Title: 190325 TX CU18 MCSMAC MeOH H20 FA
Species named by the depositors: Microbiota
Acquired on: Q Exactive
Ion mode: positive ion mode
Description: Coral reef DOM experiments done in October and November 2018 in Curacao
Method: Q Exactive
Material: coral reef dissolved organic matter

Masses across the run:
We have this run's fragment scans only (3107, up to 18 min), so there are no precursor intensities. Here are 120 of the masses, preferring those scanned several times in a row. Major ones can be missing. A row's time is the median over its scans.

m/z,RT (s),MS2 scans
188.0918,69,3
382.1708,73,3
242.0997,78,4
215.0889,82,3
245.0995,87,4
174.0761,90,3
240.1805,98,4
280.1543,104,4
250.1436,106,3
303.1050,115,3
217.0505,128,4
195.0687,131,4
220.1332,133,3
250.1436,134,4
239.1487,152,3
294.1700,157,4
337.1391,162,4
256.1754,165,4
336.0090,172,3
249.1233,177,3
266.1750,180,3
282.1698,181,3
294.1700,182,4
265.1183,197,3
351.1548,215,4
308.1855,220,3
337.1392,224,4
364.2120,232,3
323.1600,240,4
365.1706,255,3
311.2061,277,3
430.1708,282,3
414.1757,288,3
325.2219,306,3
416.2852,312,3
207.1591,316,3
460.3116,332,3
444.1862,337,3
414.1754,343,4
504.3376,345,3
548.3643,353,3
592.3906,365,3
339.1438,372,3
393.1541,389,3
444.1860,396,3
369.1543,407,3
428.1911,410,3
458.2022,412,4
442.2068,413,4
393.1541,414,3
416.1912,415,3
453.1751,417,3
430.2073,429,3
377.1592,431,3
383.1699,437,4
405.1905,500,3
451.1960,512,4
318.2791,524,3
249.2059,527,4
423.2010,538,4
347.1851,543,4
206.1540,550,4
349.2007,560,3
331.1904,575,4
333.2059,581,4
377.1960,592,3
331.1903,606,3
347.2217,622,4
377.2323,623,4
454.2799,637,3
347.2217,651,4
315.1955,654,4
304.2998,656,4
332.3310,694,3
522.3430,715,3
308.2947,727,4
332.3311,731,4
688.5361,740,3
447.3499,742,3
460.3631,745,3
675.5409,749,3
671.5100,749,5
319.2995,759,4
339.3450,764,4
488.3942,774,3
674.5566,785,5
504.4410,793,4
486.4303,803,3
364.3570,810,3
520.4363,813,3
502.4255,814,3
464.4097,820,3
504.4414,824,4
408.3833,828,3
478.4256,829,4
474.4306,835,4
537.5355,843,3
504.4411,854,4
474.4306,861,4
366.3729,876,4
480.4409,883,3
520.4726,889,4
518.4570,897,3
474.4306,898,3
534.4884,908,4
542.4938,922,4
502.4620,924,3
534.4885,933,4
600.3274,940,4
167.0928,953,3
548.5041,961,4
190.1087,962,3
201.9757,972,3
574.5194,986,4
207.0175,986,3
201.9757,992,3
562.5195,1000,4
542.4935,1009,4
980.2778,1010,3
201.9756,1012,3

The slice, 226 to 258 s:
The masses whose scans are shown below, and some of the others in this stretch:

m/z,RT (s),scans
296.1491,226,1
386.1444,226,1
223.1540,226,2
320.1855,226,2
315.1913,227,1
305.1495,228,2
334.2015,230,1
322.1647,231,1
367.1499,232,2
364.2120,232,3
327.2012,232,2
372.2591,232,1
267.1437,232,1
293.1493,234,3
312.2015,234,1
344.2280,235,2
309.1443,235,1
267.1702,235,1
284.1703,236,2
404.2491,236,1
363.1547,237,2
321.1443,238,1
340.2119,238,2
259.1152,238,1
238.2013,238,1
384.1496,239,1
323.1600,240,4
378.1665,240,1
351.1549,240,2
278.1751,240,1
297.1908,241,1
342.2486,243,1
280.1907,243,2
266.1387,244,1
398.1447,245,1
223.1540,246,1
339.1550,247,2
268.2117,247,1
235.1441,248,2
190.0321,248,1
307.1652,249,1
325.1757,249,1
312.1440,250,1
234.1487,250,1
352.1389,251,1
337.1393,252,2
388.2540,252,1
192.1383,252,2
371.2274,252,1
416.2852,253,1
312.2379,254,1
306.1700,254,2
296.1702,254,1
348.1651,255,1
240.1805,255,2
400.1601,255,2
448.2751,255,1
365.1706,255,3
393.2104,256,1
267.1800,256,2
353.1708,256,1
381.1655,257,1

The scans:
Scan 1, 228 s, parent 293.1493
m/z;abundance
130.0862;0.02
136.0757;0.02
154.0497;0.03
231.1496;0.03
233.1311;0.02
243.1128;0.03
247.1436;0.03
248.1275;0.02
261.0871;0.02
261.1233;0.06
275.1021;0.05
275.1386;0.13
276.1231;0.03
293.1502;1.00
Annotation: Precursor loses NH3 to 276.1231, H2O to 275.1386, CH4O to 261.1233, CH2O2 to 247.1436. Peaks explained: 261.1233 C14H17N2O3+, 243.1128 C14H15N2O2+, 231.1496 C14H19N2O+, 154.0497 C7H8NO3+. The ion is C15H21N2O4+.

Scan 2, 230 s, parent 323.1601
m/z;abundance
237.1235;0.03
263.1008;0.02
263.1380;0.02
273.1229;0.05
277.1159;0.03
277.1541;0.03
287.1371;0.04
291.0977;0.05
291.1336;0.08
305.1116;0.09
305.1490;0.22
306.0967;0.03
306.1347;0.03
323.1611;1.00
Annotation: Precursor loses NH3 to 306.1347, CH4O to 291.1336, CH2O2 to 277.1541. Assigned ions: 306.1347 C16H20NO5+, 291.1336 C15H19N2O4+, 237.1235 C12H17N2O3+. Tentative composition C16H23N2O5+.

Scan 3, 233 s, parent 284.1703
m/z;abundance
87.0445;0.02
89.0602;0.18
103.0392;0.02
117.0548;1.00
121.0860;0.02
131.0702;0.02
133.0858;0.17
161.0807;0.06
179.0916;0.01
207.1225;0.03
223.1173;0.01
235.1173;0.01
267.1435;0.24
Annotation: Precursor loses NH3 to 267.1435. Fragment formulas: 267.1435 C11H23O7+, 133.0858 C6H13O3+, 117.0548 C5H9O3+, 89.0602 C4H9O2+. [M+NH4]+ of C11H22O7; best candidate, uncertain: COC(=O)COCCOCCOCCOCCO. Likely class: Carboxylic acids and derivatives.
Chance of each structure for C11H22O7 [M+NH4]+: COC(=O)COCCOCCOCCOCCO (69%) | something else (31%)

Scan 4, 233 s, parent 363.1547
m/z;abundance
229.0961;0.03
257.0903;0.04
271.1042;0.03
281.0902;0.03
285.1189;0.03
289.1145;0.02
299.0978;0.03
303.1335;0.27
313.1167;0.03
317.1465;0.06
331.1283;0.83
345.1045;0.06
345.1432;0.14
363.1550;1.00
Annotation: Precursor loses CH4O to 331.1283, C2H4O2 to 303.1335. C18H23N2O6+; most likely C18H22N2O6 as [M+H]+. No structure assigned.

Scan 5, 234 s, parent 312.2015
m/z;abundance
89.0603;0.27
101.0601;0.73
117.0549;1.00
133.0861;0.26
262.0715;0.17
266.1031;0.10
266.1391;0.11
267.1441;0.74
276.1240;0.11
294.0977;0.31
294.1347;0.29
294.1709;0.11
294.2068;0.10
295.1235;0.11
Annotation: Precursor loses C2H7N to 267.1441. C13H30NO7+; most likely C13H26O7 as [M+NH4]+. No structure assigned.

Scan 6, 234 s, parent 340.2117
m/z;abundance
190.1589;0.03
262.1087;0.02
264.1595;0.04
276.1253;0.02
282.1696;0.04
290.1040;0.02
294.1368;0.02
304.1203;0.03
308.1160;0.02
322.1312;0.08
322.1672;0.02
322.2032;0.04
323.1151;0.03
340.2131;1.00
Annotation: Unassigned.

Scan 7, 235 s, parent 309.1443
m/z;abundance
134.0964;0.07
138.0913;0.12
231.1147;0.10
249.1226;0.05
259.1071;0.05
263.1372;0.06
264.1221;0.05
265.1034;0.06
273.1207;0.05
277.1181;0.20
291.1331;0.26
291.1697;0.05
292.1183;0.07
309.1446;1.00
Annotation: Precursor loses NH3 to 292.1183, CH4O to 277.1181, C2H4O2 to 249.1226. Fragment formulas: 292.1183 C15H18NO5+, 277.1181 C14H17N2O4+, 138.0913 C8H12NO+, 134.0964 C9H12N+. Tentative composition C15H21N2O5+.

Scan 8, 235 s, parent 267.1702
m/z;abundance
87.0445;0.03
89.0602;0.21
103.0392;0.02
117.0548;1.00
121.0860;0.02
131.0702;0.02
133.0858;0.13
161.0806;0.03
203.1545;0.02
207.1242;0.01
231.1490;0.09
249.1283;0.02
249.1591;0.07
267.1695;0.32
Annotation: Low-mass fragments fit 133.0858 C6H13O3+, 117.0548 C5H9O3+, 89.0602 C4H9O2+.

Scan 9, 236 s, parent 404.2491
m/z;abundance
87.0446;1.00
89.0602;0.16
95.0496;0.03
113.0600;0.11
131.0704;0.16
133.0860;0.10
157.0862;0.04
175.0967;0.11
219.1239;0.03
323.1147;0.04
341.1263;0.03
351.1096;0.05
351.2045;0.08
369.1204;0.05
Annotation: Low-mass fragments fit 133.0860 C6H13O3+, 131.0704 C6H11O3+, 113.0600 C6H9O2+, 89.0602 C4H9O2+, 87.0446 C4H7O2+.

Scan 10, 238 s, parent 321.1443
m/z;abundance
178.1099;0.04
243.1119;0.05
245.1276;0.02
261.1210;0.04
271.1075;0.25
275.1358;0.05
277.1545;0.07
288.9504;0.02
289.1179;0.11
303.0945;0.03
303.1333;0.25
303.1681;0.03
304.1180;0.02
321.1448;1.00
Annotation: Precursor loses H2O to 303.1333, CH4O to 289.1179, CO2 to 277.1545. Peaks explained: 304.1180 C16H18NO5+, 277.1545 C15H21N2O3+, 271.1075 C15H15N2O3+. C16H21N2O5+; most likely C16H20N2O5 as [M+H]+. No structure assigned.

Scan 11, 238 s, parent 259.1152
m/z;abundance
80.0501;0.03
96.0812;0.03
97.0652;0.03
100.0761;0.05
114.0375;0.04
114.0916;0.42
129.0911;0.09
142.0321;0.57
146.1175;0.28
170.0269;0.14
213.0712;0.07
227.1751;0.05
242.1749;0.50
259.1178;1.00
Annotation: Low-mass fragments fit 129.0911 C7H13O2+, 114.0916 C6H12NO+, 100.0761 C5H10NO+, 97.0652 C6H9O+, 96.0812 C6H10N+.

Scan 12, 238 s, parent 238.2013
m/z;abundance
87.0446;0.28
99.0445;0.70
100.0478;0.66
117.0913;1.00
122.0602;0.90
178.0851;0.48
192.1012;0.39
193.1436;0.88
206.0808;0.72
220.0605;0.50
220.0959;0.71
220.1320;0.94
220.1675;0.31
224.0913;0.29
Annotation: Precursor loses C2H7N to 193.1436. Tentative composition C11H28NO4+. The call may need more than this one scan.

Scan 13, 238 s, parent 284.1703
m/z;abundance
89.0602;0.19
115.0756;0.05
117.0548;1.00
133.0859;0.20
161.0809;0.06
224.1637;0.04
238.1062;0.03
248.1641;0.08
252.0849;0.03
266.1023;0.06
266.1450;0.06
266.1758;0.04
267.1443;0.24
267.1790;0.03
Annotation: Precursor loses NH3 to 267.1443. Assigned product ions: 267.1443 C11H23O7+, 133.0859 C6H13O3+, 117.0548 C5H9O3+, 115.0756 C6H11O2+, 89.0602 C4H9O2+. [M+NH4]+ of C11H22O7; best candidate, uncertain: COC(=O)COCCOCCOCCOCCO.
Chance of each structure for C11H22O7 [M+NH4]+: COC(=O)COCCOCCOCCOCCO (66%) | something else (34%)

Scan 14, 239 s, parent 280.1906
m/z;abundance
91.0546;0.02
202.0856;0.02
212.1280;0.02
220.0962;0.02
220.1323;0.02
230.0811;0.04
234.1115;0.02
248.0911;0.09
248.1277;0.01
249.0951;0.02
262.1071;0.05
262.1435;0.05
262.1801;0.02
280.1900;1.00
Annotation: Precursor loses H2O to 262.1801, C5H8 to 212.1280. Tentative composition C16H26NO3+. The call may need more than this one scan.

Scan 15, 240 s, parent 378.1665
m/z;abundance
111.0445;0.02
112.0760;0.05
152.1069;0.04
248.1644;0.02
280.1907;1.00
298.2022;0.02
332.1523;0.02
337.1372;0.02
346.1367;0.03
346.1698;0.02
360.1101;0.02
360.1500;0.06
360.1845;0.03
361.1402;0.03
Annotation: Precursor loses H3PO4 to 280.1907. Low-mass fragments fit 112.0760 C6H10NO+.

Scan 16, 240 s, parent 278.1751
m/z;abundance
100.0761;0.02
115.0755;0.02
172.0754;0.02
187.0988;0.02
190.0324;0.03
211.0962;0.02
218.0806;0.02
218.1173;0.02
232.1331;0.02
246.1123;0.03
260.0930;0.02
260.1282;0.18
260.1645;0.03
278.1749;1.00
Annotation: Precursor loses H2O to 260.1645, C2H6O to 232.1331. Assigned product ions: 260.1645 C16H22NO2+, 232.1331 C14H18NO2+. The ion is C16H24NO3+.

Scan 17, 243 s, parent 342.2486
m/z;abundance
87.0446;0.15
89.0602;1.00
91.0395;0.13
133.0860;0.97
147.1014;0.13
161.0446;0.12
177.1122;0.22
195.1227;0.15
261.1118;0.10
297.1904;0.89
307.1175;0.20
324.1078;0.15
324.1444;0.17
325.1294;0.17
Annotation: Precursor loses C2H7N to 297.1904. Assigned product ions: 195.1227 C8H19O5+, 177.1122 C8H17O4+, 133.0860 C6H13O3+, 89.0602 C4H9O2+. C15H36NO7+; most likely C15H32O7 as [M+NH4]+. No structure assigned.

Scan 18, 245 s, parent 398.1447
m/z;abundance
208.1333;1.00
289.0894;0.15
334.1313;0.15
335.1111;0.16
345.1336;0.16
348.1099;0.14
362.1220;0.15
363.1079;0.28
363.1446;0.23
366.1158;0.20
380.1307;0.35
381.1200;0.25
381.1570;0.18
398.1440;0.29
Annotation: Precursor loses NH3 to 381.1200, H2O + NH3 to 363.1079. Fragments: 381.1200 C18H21O9+, 363.1079 C18H19O8+, 208.1333 C12H18NO2+. Tentative composition C18H24NO9+.

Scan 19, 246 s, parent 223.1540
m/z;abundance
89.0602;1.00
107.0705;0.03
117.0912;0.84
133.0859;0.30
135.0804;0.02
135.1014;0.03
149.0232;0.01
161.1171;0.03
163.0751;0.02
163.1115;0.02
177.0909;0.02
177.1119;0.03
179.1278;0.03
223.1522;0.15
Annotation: Fragment formulas: 133.0859 C6H13O3+, 117.0912 C6H13O2+, 89.0602 C4H9O2+. [M+H]+ of C10H22O5; best candidate, uncertain: 3,6,9,12-Tetraoxatetradecan-1-ol, CCOCCOCCOCCOCCO. Likely class: Organooxygen compounds.
Chance of each structure for C10H22O5 [M+H]+: 3,6,9,12-Tetraoxatetradecan-1-ol, CCOCCOCCOCCOCCO (57%) | something else (43%)

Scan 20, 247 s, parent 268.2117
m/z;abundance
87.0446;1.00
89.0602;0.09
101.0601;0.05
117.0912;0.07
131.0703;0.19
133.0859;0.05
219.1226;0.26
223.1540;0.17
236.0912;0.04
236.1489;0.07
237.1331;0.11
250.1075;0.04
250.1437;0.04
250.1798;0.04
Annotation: Precursor loses C2H7N to 223.1540. Assigned product ions: 223.1540 C10H23O5+, 131.0703 C6H11O3+, 87.0446 C4H7O2+. C12H30NO5+; most likely C12H26O5 as [M+NH4]+. No structure assigned.

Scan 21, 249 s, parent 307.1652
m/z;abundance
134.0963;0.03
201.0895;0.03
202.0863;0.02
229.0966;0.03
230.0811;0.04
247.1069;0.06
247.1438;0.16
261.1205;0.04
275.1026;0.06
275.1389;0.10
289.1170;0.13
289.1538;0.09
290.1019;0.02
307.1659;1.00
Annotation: Precursor loses CH4O to 275.1389, C2H4O2 to 247.1438. Assigned product ions: 275.1389 C15H19N2O3+, 247.1438 C14H19N2O2+, 230.0811 C13H12NO3+. Tentative composition C16H23N2O4+.

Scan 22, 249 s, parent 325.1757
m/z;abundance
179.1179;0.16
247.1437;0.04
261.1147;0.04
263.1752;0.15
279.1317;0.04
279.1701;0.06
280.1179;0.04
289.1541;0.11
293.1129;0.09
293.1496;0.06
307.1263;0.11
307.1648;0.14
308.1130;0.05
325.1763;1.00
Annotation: Precursor loses H2O to 307.1648, CH4O to 293.1496, CH2O2 to 279.1701, C6H10O4 to 179.1179. Fragments: 293.1496 C15H21N2O4+, 280.1179 C14H18NO5+, 279.1701 C15H23N2O3+, 263.1752 C15H23N2O2+, 247.1437 C14H19N2O2+, 179.1179 C10H15N2O+. C16H25N2O5+; most likely C16H24N2O5 as [M+H]+. No structure assigned.

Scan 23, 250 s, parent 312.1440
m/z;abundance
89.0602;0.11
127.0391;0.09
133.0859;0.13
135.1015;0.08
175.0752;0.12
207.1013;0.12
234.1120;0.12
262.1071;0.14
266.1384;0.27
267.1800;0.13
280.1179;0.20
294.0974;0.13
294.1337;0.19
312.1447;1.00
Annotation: Precursor loses H2O to 294.1337, CH4O to 280.1179, CH2O2 to 266.1384. Peaks explained: 294.1337 C15H20NO5+, 280.1179 C14H18NO5+, 266.1384 C14H20NO4+, 262.1071 C14H16NO4+, 175.0752 C11H11O2+, 133.0859 C6H13O3+. C15H22NO6+; most likely C15H21NO6 as [M+H]+. No structure assigned.
Chance of each structure for C15H21NO6 [M+H]+: Domoic acid, CC(=CC=CC(C)C(=O)O)C1CNC(C(=O)O)C1CC(=O)O (21%) | something else (79%)

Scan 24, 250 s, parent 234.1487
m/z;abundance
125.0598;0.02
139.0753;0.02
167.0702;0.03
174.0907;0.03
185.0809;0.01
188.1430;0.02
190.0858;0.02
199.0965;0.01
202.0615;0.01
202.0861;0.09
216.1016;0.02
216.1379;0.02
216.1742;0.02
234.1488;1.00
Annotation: Precursor loses H2O to 216.1379, CH2O2 to 188.1430. Fragments: 216.1379 C14H18NO+, 190.0858 C11H12NO2+, 188.1430 C13H18N+, 139.0753 C8H11O2+, 125.0598 C7H9O2+. Tentative composition C14H20NO2+.

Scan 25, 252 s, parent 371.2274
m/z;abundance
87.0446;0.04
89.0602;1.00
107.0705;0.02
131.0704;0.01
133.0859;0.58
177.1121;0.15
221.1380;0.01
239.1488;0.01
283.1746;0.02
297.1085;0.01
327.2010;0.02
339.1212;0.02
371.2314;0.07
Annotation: Fragment formulas: 177.1121 C8H17O4+, 133.0859 C6H13O3+, 89.0602 C4H9O2+. Best structure, with high confidence: Octaethylene glycol, OCCOCCOCCOCCOCCOCCOCCOCCO (C16H34O9, [M+H]+). Likely class: Organooxygen compounds.
Chance of each structure for C16H34O9 [M+H]+: Octaethylene glycol, OCCOCCOCCOCCOCCOCCOCCOCCO (92%) | something else (8%)

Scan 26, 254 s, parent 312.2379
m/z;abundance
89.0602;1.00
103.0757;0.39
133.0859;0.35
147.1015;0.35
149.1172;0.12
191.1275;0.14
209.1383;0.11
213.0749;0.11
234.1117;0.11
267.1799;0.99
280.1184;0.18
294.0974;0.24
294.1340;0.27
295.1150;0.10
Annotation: Precursor loses C2H7N to 267.1799. Assigned ions: 267.1799 C12H27O6+, 149.1172 C7H17O3+, 147.1015 C7H15O3+, 133.0859 C6H13O3+, 103.0757 C5H11O2+, 89.0602 C4H9O2+. C14H34NO6+; most likely C14H30O6 as [M+NH4]+. No structure assigned.

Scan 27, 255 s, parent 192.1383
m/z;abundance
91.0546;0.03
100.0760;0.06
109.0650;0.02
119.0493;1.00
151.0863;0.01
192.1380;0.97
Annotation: Fragments: 119.0493 C8H7O+, 100.0760 C5H10NO+. The ion is C12H18NO+. Likely class: Benzene and substituted derivatives.

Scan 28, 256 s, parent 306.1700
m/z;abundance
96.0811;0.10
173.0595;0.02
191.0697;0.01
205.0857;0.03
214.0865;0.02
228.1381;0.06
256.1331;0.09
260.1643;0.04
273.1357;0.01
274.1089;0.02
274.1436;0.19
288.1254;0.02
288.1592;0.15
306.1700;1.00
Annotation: Precursor loses H2O to 288.1592, CH4O to 274.1436, CH2O2 to 260.1643. Fragment formulas: 288.1592 C17H22NO3+, 274.1436 C16H20NO3+, 260.1643 C16H22NO2+, 256.1331 C16H18NO2+, 228.1381 C15H18NO+, 96.0811 C6H10N+. C17H24NO4+; most likely C17H23NO4 as [M+H]+. No structure assigned.

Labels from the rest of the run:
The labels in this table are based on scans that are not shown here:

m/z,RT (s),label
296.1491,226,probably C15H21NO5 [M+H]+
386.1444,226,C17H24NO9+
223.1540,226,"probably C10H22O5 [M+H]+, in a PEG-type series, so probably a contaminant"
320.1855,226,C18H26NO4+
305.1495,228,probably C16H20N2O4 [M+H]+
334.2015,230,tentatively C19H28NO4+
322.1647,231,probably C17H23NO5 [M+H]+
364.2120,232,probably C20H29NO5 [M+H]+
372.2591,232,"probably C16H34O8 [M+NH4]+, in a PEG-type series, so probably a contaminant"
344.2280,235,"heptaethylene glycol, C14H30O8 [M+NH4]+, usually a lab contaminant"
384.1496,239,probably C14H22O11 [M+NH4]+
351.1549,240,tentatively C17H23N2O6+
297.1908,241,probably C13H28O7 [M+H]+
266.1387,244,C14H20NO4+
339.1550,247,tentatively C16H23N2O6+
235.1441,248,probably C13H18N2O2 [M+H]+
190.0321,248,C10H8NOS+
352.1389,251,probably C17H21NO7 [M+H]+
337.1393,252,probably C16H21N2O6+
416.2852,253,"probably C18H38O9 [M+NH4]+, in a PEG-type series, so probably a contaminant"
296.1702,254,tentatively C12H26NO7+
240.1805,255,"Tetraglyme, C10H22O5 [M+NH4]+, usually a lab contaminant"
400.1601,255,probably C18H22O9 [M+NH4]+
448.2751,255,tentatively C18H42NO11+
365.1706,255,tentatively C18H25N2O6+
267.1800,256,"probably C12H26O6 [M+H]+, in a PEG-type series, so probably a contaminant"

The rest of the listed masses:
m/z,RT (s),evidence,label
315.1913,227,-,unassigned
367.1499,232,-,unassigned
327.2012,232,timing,"probably [M+H]+ of the molecule that gives 344.2280 (heptaethylene glycol), usually a lab contaminant"
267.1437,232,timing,"probably [M+H]+ of the molecule that gives 284.1703 (tentatively COC(=O)COCCOCCOCCOCCO), usually a lab contaminant"
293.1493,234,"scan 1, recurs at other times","C15H21N2O4+ (perhaps background, or a peak's tail)"
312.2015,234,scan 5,probably C13H26O7 [M+NH4]+
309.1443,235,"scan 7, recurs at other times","tentatively C15H21N2O5+ (perhaps background, or a peak's tail)"
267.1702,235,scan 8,unassigned
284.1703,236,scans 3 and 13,"tentatively COC(=O)COCCOCCOCCOCCO, C11H22O7 [M+NH4]+, usually a lab contaminant"
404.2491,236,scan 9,unassigned
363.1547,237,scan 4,probably C18H22N2O6 [M+H]+
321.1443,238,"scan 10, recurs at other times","probably C16H20N2O5 [M+H]+ (perhaps background, or a peak's tail)"
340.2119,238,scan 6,unassigned
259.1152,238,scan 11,unassigned
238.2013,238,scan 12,tentatively C11H28NO4+
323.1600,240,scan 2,tentatively C16H23N2O5+
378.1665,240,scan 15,unassigned
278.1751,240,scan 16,probably C16H24NO3+
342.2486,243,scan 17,probably C15H32O7 [M+NH4]+
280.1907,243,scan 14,tentatively C16H26NO3+
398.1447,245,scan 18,tentatively C18H24NO9+
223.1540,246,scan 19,"tentatively 3,6,9,12-Tetraoxatetradecan-1-ol, C10H22O5 [M+H]+, usually a lab contaminant"
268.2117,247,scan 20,probably C12H26O5 [M+NH4]+
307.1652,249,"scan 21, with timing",probably [M+H-H2O]+ of the molecule that gives 325.1757 (C16H24N2O5)
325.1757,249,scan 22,probably C16H24N2O5 [M+H]+
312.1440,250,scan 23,probably C15H21NO6 [M+H]+
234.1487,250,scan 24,tentatively C14H20NO2+
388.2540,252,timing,"probably [M+NH4]+ of the molecule that gives 371.2274 (Octaethylene glycol), usually a lab contaminant"
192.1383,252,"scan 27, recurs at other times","C12H18NO+ (perhaps background, or a peak's tail)"
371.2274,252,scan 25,"Octaethylene glycol, C16H34O9 [M+H]+, usually a lab contaminant"
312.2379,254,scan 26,probably C14H30O6 [M+NH4]+
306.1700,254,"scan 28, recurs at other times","probably C17H23NO4 [M+H]+ (perhaps background, or a peak's tail)"
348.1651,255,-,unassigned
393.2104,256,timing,"probably [M+Na]+ of the molecule that gives 371.2274 (Octaethylene glycol), usually a lab contaminant"
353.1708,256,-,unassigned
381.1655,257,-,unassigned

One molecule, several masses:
- At 235 s, 2 masses probably come from one molecule, heptaethylene glycol (C14H30O8), usually a lab contaminant: 344.2280 [M+NH4]+ and 327.2012 [M+H]+.
- At 236 s, 2 masses probably come from one molecule, tentatively COC(=O)COCCOCCOCCOCCO (C11H22O7), usually a lab contaminant: 284.1703 [M+NH4]+ and 267.1437 [M+H]+.
- At 249 s, 2 masses probably come from one molecule, C16H24N2O5: 325.1757 [M+H]+ and 307.1652 [M+H-H2O]+.
- At 252 s, 3 masses probably come from one molecule, Octaethylene glycol (C16H34O9), usually a lab contaminant: 371.2274 [M+H]+, 393.2104 [M+Na]+ and 388.2540 [M+NH4]+.